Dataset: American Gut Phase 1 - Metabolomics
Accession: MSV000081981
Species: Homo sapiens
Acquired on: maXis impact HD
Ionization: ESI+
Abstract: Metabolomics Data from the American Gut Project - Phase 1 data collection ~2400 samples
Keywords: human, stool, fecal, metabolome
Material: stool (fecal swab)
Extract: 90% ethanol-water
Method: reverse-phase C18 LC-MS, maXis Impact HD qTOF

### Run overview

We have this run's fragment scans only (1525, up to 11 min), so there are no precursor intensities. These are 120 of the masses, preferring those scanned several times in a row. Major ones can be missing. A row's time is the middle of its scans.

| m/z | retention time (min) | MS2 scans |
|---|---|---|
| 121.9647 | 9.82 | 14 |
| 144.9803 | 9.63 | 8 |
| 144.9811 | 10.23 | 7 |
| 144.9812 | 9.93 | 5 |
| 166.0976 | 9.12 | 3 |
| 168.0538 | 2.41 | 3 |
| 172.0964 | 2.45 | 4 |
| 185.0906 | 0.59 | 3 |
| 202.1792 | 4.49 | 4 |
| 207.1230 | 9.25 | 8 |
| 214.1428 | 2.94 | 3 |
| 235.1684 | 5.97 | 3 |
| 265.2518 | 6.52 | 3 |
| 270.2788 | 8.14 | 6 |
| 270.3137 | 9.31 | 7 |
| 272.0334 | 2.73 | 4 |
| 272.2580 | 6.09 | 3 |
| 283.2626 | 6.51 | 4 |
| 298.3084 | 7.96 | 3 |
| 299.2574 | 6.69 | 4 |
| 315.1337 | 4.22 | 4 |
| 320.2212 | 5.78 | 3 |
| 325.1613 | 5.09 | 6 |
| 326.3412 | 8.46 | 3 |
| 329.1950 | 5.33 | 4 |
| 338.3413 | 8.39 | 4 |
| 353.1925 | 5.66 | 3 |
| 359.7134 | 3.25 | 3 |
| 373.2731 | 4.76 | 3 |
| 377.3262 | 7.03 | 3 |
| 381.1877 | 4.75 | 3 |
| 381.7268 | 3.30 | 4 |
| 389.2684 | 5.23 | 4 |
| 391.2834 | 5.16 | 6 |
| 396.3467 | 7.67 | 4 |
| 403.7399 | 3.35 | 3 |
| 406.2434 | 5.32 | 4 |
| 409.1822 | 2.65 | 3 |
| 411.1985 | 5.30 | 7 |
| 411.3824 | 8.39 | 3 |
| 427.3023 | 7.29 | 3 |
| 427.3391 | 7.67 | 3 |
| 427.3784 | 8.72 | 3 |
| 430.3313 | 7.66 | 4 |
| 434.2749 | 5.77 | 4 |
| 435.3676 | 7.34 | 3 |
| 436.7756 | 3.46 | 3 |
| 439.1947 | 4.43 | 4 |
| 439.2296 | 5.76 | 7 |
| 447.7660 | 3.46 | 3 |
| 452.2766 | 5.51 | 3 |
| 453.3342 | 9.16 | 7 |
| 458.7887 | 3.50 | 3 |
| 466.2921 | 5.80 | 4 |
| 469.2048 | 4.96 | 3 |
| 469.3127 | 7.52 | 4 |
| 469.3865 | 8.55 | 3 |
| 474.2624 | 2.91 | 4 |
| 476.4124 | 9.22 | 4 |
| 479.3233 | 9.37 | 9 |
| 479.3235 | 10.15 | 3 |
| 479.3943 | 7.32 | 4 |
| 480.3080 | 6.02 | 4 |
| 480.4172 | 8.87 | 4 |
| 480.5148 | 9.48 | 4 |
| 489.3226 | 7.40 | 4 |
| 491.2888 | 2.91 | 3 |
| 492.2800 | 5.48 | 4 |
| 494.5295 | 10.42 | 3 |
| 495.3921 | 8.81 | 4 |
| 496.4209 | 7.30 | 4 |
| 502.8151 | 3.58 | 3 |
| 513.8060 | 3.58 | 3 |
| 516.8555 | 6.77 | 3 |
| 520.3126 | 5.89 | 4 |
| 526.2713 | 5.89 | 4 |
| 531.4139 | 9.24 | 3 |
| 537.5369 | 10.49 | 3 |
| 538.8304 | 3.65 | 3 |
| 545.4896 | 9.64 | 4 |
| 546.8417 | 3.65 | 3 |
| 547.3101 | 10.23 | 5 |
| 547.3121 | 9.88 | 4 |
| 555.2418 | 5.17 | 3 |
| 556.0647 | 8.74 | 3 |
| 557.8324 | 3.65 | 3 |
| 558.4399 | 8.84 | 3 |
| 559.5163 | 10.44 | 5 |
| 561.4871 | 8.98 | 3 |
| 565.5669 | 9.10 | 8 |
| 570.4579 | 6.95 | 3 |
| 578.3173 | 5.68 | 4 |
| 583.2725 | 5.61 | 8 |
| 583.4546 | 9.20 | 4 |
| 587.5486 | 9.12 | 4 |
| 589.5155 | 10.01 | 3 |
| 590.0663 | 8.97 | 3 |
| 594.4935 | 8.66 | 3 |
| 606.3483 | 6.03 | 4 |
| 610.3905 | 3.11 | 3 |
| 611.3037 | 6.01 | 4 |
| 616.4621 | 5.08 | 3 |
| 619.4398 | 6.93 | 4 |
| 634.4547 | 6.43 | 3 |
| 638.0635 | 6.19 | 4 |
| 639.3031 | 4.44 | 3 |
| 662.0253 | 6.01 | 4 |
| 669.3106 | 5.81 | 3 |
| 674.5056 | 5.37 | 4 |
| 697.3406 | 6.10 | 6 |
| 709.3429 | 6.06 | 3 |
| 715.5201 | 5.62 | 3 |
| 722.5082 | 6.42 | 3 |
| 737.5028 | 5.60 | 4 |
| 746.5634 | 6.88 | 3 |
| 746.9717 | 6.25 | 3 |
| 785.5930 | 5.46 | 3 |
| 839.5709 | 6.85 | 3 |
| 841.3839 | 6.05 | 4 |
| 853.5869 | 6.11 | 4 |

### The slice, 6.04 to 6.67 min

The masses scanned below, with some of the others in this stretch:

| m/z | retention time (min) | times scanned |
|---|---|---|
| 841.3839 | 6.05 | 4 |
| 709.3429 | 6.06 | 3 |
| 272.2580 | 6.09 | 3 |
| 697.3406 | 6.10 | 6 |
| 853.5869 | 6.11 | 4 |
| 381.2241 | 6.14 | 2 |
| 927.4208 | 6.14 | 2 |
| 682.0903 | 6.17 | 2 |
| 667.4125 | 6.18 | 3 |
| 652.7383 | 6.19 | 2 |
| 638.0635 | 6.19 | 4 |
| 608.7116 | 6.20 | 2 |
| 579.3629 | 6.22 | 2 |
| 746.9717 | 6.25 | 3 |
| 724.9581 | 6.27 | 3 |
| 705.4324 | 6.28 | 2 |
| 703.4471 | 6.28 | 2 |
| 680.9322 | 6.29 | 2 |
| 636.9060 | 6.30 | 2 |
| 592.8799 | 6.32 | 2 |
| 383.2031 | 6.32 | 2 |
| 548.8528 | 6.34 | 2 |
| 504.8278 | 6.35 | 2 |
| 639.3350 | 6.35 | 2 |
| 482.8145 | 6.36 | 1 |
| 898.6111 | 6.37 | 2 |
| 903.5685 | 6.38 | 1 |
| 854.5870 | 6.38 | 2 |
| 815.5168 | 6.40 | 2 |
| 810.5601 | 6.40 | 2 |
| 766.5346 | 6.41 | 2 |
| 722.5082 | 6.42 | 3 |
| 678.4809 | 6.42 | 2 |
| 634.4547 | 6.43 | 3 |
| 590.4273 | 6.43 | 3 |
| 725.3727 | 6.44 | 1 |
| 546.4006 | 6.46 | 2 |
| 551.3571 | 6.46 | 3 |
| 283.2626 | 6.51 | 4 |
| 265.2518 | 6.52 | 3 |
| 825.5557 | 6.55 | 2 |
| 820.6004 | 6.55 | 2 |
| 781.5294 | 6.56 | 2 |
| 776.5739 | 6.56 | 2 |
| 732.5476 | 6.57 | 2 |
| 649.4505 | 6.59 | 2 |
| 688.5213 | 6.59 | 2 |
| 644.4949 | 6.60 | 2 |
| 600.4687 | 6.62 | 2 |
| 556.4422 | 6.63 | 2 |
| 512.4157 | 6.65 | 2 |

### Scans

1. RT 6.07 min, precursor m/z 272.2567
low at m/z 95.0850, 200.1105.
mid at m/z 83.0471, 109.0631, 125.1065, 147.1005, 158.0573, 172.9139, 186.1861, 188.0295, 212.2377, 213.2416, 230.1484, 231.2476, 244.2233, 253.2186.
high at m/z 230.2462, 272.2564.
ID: Best ion formula, uncertain: C16H34NO2+. A better scan would help confirm this.
Annotated peaks:
- 95.0850 C7H11+
- 230.2462 C14H32NO+ (C2H2O lost)
- 272.2564 C16H34NO2+ precursor

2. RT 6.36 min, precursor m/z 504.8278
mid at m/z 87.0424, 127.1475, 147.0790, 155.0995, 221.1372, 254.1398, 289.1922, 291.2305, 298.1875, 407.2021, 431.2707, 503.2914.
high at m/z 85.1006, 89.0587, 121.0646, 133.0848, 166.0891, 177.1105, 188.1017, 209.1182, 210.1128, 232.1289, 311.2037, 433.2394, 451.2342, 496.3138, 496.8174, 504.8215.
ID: Fragments with one fitting formula: 127.1475 C9H19+, 121.0646 C8H9O+, 89.0587 C4H9O2+, 85.1006 C6H13+. Possible markers: 89.0587 (polyethylene glycol unit). No formula scored well. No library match.

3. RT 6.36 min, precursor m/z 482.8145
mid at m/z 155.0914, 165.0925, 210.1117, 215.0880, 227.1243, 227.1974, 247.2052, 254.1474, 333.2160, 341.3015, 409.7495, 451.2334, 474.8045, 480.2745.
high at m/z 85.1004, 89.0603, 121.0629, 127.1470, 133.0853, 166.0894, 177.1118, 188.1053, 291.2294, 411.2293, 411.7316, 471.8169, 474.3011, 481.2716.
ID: Fragments with one fitting formula: 155.0914 C6H11N4O+, 127.1470 C9H19+, 85.1004 C6H13+. No formula scored well. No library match.

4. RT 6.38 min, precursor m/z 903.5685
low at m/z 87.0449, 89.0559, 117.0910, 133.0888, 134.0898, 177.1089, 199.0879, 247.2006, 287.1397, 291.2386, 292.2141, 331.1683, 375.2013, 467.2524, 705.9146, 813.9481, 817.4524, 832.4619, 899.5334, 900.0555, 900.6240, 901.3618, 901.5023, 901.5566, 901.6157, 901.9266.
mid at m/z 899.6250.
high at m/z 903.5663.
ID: Best ion formula, uncertain: C45H84NaO16+. Another ion of the same compound would help confirm this.

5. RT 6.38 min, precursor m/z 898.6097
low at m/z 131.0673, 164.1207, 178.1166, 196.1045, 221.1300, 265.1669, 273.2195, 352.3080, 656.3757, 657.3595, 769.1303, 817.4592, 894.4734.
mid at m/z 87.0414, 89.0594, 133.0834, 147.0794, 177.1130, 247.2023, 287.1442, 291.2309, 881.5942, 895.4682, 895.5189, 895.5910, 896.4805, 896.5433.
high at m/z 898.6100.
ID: Best ion formula, uncertain: C45H88NO16+. A better scan would help confirm this.

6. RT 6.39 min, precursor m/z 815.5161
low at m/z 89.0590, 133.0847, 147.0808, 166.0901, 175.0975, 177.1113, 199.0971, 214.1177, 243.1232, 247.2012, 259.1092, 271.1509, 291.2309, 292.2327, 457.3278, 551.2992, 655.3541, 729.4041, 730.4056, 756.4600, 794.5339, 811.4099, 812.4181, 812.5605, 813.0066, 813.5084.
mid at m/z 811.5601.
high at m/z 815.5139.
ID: Best ion formula, uncertain: C41H76NaO14+. Another ion of the same compound would help confirm this.

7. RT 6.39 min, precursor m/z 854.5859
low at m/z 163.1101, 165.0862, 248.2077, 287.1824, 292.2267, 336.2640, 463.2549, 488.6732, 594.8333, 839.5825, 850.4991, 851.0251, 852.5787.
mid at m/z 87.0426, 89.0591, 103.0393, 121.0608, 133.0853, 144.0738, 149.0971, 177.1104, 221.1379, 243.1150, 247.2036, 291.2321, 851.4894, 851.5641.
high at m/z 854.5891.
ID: Fragments with one fitting formula: 133.0853 C6H13O3+, 103.0393 C4H7O3+, 89.0591 C4H9O2+, 87.0426 C4H7O2+. Possible markers: 133.0853 (polyethylene glycol unit), 89.0591 (polyethylene glycol unit). No formula scored well. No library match.

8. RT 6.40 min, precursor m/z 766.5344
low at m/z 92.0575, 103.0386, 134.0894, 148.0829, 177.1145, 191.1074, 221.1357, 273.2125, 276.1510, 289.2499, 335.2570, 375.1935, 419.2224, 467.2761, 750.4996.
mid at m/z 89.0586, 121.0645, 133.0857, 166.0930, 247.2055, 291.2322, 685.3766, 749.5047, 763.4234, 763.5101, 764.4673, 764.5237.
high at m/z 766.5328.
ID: Mass differences fit NH3 to 749.5047. Fragments with one fitting formula: 133.0857 C6H13O3+, 121.0645 C8H9O+, 103.0386 C4H7O3+, 89.0586 C4H9O2+. Possible markers: 133.0857 (polyethylene glycol unit), 89.0586 (polyethylene glycol unit). No formula scored well. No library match.

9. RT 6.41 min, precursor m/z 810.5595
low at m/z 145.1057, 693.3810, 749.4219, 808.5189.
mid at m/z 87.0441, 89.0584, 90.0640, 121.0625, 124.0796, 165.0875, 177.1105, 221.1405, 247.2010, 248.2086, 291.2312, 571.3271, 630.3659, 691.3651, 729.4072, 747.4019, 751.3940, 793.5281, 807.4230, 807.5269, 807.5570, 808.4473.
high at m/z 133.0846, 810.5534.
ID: Best ion formula, uncertain: C41H80NO14+.

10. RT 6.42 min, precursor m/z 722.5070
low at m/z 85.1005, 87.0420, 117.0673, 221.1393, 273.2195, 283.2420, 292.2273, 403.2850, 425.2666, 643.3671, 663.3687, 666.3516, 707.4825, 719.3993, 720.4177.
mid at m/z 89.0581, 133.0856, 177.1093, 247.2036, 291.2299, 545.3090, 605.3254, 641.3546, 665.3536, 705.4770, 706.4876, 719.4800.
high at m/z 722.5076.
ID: Mass differences fit NH3 to 705.4770. Fragments with one fitting formula: 133.0856 C6H13O3+, 85.1005 C6H13+. Possible markers: 133.0856 (polyethylene glycol unit). No formula scored well. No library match.

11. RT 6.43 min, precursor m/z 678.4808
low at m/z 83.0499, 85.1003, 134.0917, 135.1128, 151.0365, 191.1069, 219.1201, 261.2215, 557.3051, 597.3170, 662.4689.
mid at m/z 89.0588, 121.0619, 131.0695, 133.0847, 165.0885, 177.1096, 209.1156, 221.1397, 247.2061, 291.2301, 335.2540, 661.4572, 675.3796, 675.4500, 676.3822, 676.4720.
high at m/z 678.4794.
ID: Best ion formula, uncertain: C35H68NO11+.

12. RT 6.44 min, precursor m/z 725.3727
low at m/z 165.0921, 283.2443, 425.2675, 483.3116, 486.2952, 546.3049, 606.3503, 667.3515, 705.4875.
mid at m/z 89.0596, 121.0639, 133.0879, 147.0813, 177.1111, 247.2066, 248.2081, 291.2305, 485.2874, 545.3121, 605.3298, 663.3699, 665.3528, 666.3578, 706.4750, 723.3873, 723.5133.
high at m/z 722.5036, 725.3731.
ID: Fragments with one fitting formula: 89.0596 C4H9O2+. Possible markers: 89.0596 (polyethylene glycol unit). No formula scored well. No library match.

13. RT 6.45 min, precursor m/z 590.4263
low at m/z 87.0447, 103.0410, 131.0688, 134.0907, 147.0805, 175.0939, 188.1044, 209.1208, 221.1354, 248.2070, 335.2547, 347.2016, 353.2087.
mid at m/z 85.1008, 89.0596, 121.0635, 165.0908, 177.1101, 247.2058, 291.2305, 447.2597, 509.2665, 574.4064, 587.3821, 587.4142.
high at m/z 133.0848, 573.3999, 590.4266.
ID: Ion C31H60NO9+, likely [M+NH4]+ of C31H56O9; structure open.
Chance of each structure for C31H56O9 [M+NH4]+:
- 0.19 CCCCCCC(C)(C)c1ccc(OCCOCCOCCOCCOCCOCCOCCOCCO)cc1
- 0.18 CCCCCCCCCc1ccc(OCCOCCOCCOCCOCCOCCOCCOCCO)cc1
- 0.63 none of these
Annotated peaks:
- 85.1008 C6H13+
- 121.0635 C8H9O+
- 131.0688 C6H11O3+
- 147.0805 C10H11O+
- 165.0908 C10H13O2+
- 291.2305 C19H31O2+
- 573.3999 C31H57O9+ (NH3 lost)
- 590.4266 C31H60NO9+ precursor

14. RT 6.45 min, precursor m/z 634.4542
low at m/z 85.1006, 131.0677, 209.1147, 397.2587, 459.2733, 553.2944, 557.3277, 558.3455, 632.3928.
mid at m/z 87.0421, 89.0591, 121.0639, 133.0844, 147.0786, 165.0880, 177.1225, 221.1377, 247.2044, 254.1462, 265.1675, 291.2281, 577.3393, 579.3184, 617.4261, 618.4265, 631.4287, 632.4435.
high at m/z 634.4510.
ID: Nonoxynol-9, CCCCCCCCCc1ccc(OCCOCCOCCOCCOCCOCCOCCOCCOCCO)cc1 or a close isomer (C33H60O10, [M+NH4]+).

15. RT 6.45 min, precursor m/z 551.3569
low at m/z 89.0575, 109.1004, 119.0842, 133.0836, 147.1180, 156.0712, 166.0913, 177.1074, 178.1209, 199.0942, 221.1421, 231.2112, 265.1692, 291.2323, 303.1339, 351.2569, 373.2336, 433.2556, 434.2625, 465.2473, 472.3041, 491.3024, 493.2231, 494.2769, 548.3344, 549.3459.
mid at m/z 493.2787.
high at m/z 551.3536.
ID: Best ion formula, uncertain: C29H52NaO8+. Another ion of the same compound would help confirm this.

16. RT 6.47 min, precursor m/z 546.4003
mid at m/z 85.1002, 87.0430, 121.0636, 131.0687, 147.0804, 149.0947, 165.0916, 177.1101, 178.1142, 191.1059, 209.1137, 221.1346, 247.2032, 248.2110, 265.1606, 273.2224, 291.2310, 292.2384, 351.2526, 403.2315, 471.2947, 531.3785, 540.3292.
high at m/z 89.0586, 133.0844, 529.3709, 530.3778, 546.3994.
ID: Ion C29H56NO8+, likely [M+NH4]+ of C29H52O8; structure open.
Chance of each structure for C29H52O8 [M+NH4]+:
- 0.21 CCCCCCC(C)(C)c1ccc(OCCOCCOCCOCCOCCOCCOCCO)cc1
- 0.12 CCCCCCCCCc1ccc(OCCOCCOCCOCCOCCOCCOCCO)cc1
- 0.67 none of these
Annotated peaks:
- 85.1002 C6H13+
- 87.0430 C4H7O2+
- 121.0636 C8H9O+
- 131.0687 C6H11O3+
- 147.0804 C10H11O+
- 149.0947 C10H13O+
- 191.1059 C12H15O2+
- 247.2032 C17H27O+
- 291.2310 C19H31O2+
- 292.2384 C19H32O2+•
- 403.2315 C20H35O8+
- 529.3709 C29H53O8+ (NH3 lost)
- 546.3994 C29H56NO8+ precursor

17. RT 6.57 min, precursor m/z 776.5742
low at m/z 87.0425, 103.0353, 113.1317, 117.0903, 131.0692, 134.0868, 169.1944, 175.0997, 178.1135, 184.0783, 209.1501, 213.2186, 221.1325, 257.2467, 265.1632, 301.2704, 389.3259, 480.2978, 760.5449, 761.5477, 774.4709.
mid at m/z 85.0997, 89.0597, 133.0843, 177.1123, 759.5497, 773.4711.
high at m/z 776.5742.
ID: Fragments with one fitting formula: 169.1944 C12H25+, 113.1317 C8H17+, 89.0597 C4H9O2+, 85.0997 C6H13+. Possible markers: 89.0597 (polyethylene glycol unit). No formula scored well. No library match.

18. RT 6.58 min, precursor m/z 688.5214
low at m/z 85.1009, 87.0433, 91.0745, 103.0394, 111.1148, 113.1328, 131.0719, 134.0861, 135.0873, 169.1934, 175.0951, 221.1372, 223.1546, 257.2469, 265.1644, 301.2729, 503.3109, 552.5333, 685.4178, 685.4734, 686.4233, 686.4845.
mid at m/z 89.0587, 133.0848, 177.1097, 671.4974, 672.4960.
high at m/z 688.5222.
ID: Fragments with one fitting formula: 169.1934 C12H25+, 113.1328 C8H17+, 91.0745 C4H11O2+, 89.0587 C4H9O2+, 87.0433 C4H7O2+, 85.1009 C6H13+. Possible markers: 89.0587 (polyethylene glycol unit). No formula scored well. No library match.

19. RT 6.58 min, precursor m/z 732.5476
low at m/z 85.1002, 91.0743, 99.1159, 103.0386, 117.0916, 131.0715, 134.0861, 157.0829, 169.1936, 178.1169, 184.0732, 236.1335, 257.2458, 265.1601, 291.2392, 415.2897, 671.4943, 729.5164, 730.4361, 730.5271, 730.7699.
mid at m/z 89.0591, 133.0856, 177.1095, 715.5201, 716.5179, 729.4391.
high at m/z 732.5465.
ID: Tentatively CCCCCCCCCCCCOCCOCCOCCOCCOCCOCCOCCOCCOCCOCCOCCOCCO or a related isomer (C36H74O13, [M+NH4]+). Likely class: Organooxygen compounds.
Chance of each structure for C36H74O13 [M+NH4]+:
- 0.42 CCCCCCCCCCCCOCCOCCOCCOCCOCCOCCOCCOCCOCCOCCOCCOCCO
- 0.58 none of these
Annotated peaks:
- 85.1002 C6H13+
- 89.0591 C4H9O2+
- 91.0743 C4H11O2+
- 99.1159 C7H15+
- 103.0386 C4H7O3+
- 133.0856 C6H13O3+
- 169.1936 C12H25+
- 257.2458 C16H33O2+
- 671.4943 C34H71O12+ (C2H7NO lost)
- 715.5201 C36H75O13+ (NH3 lost)
- 732.5465 C36H78NO13+ precursor

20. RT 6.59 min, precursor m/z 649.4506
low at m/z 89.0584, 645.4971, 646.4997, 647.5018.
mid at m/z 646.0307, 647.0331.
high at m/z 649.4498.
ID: Best ion formula, uncertain: C32H66NaO11+. Another ion of the same compound would help confirm this.

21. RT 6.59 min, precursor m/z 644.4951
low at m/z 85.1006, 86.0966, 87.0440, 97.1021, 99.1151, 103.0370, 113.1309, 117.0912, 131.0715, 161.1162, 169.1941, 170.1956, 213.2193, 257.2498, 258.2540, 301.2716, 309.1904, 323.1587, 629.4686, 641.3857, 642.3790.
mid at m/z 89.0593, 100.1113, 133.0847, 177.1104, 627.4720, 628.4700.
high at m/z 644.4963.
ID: Fragments with one fitting formula: 169.1941 C12H25+, 117.0912 C6H13O2+, 113.1309 C8H17+, 100.1113 C6H14N+, 89.0593 C4H9O2+, 87.0440 C4H7O2+, 86.0966 C5H12N+, 85.1006 C6H13+. Possible markers: 89.0593 (polyethylene glycol unit). No formula scored well. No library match.

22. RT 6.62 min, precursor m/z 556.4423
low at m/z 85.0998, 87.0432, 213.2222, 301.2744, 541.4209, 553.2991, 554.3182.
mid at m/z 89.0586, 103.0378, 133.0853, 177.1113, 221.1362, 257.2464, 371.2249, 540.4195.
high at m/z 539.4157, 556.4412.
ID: Ion formula C28H62NO9+; adduct and structure open.

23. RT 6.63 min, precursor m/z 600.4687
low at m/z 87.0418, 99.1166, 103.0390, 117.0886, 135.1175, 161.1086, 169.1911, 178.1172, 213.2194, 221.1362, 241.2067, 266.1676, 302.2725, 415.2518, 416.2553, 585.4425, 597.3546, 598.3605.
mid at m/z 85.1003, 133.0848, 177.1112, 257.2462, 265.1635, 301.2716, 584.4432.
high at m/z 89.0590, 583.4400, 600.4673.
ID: Tentatively Polidocanol, CCCCCCCCCCCCOCCOCCOCCOCCOCCOCCOCCOCCOCCO or a related isomer (C30H62O10, [M+NH4]+). Likely class: Organooxygen compounds.
Annotated peaks:
- 85.1003 C6H13+
- 89.0590 C4H9O2+
- 99.1166 C7H15+
- 103.0390 C4H7O3+
- 133.0848 C6H13O3+
- 213.2194 C14H29O+
- 221.1362 C10H21O5+
- 257.2462 C16H33O2+
- 265.1635 C12H25O6+
- 301.2716 C18H37O3+
- 415.2518 C18H39O10+
- 583.4400 C30H63O10+ (NH3 lost)
- 600.4673 C30H66NO10+ precursor

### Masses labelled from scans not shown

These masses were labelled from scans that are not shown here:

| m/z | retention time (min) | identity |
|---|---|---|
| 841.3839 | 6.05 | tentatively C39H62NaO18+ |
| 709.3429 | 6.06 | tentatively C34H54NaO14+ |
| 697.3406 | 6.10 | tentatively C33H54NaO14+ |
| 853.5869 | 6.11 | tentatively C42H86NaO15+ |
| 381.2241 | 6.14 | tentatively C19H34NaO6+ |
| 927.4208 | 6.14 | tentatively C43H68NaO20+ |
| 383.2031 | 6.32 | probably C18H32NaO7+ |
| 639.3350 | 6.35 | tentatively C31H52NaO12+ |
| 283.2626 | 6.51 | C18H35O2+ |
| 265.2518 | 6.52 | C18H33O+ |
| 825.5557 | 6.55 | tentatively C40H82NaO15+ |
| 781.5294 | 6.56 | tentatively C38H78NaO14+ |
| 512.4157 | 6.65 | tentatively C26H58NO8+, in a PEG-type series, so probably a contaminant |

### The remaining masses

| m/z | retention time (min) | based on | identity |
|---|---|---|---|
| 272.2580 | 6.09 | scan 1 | tentatively C16H34NO2+ |
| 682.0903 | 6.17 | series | likely an ethoxylated polymer, one of a series with steps of C2H4O |
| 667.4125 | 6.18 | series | likely an ethoxylated polymer, one of a series with steps of C2H4O |
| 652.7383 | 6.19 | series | likely an ethoxylated polymer, one of a series with steps of C2H4O |
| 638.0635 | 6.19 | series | likely an ethoxylated polymer, one of a series with steps of C2H4O |
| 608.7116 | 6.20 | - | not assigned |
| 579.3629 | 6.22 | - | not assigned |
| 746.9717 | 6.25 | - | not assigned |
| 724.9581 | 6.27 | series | likely an ethoxylated polymer, one of a series with steps of C2H4O |
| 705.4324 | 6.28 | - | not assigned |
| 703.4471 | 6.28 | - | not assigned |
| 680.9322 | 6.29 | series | likely an ethoxylated polymer, one of a series with steps of C2H4O |
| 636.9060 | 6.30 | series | likely an ethoxylated polymer, one of a series with steps of C2H4O |
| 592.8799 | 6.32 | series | likely an ethoxylated polymer, one of a series with steps of C2H4O |
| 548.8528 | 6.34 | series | likely an ethoxylated polymer, one of a series with steps of C2H4O |
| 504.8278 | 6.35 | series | likely an ethoxylated polymer, one of a series with steps of C2H4O |
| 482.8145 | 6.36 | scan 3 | not assigned |
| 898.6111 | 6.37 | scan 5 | tentatively C45H88NO16+, in a PEG-type series, so probably a contaminant |
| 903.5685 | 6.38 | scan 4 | tentatively C45H84NaO16+ |
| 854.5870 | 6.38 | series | likely an ethoxylated polymer, one of a series with steps of C2H4O |
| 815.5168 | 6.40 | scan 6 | tentatively C41H76NaO14+ |
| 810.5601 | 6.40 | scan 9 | tentatively C41H80NO14+, in a PEG-type series, so probably a contaminant |
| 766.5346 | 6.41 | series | likely an ethoxylated polymer, one of a series with steps of C2H4O |
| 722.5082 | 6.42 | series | likely an ethoxylated polymer, one of a series with steps of C2H4O |
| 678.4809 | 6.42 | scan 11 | tentatively C35H68NO11+, in a PEG-type series, so probably a contaminant |
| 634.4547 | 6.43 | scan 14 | likely Nonoxynol-9 or an isomer, C33H60O10 [M+NH4]+, usually a lab contaminant |
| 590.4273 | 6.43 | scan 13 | probably C31H56O9 [M+NH4]+, in a PEG-type series, so probably a contaminant |
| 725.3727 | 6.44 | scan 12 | not assigned |
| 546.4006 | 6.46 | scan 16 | probably C29H52O8 [M+NH4]+, in a PEG-type series, so probably a contaminant |
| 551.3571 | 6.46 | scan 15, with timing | probably [M+Na]+ of the molecule that gives 546.4006 (C29H52O8), in a PEG-type series, so probably a contaminant |
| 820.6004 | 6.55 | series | likely an ethoxylated polymer, one of a series with steps of C2H4O |
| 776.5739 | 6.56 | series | likely an ethoxylated polymer, one of a series with steps of C2H4O |
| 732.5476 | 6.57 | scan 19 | tentatively CCCCCCCCCCCCOCCOCCOCCOCCOCCOCCOCCOCCOCCOCCOCCOCCO or an isomer, C36H74O13 [M+NH4]+, usually a lab contaminant |
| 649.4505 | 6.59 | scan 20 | tentatively C32H66NaO11+ |
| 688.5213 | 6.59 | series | likely an ethoxylated polymer, one of a series with steps of C2H4O |
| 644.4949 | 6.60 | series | likely an ethoxylated polymer, one of a series with steps of C2H4O |
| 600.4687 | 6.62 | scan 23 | tentatively Polidocanol or an isomer, C30H62O10 [M+NH4]+, usually a lab contaminant |
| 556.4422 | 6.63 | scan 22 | probably C28H62NO9+, in a PEG-type series, so probably a contaminant |

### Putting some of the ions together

- At 6.46 min, 2 masses probably come from one molecule, C29H52O8, in a PEG-type series, so probably a contaminant: 546.4006 [M+NH4]+ and 551.3571 [M+Na]+.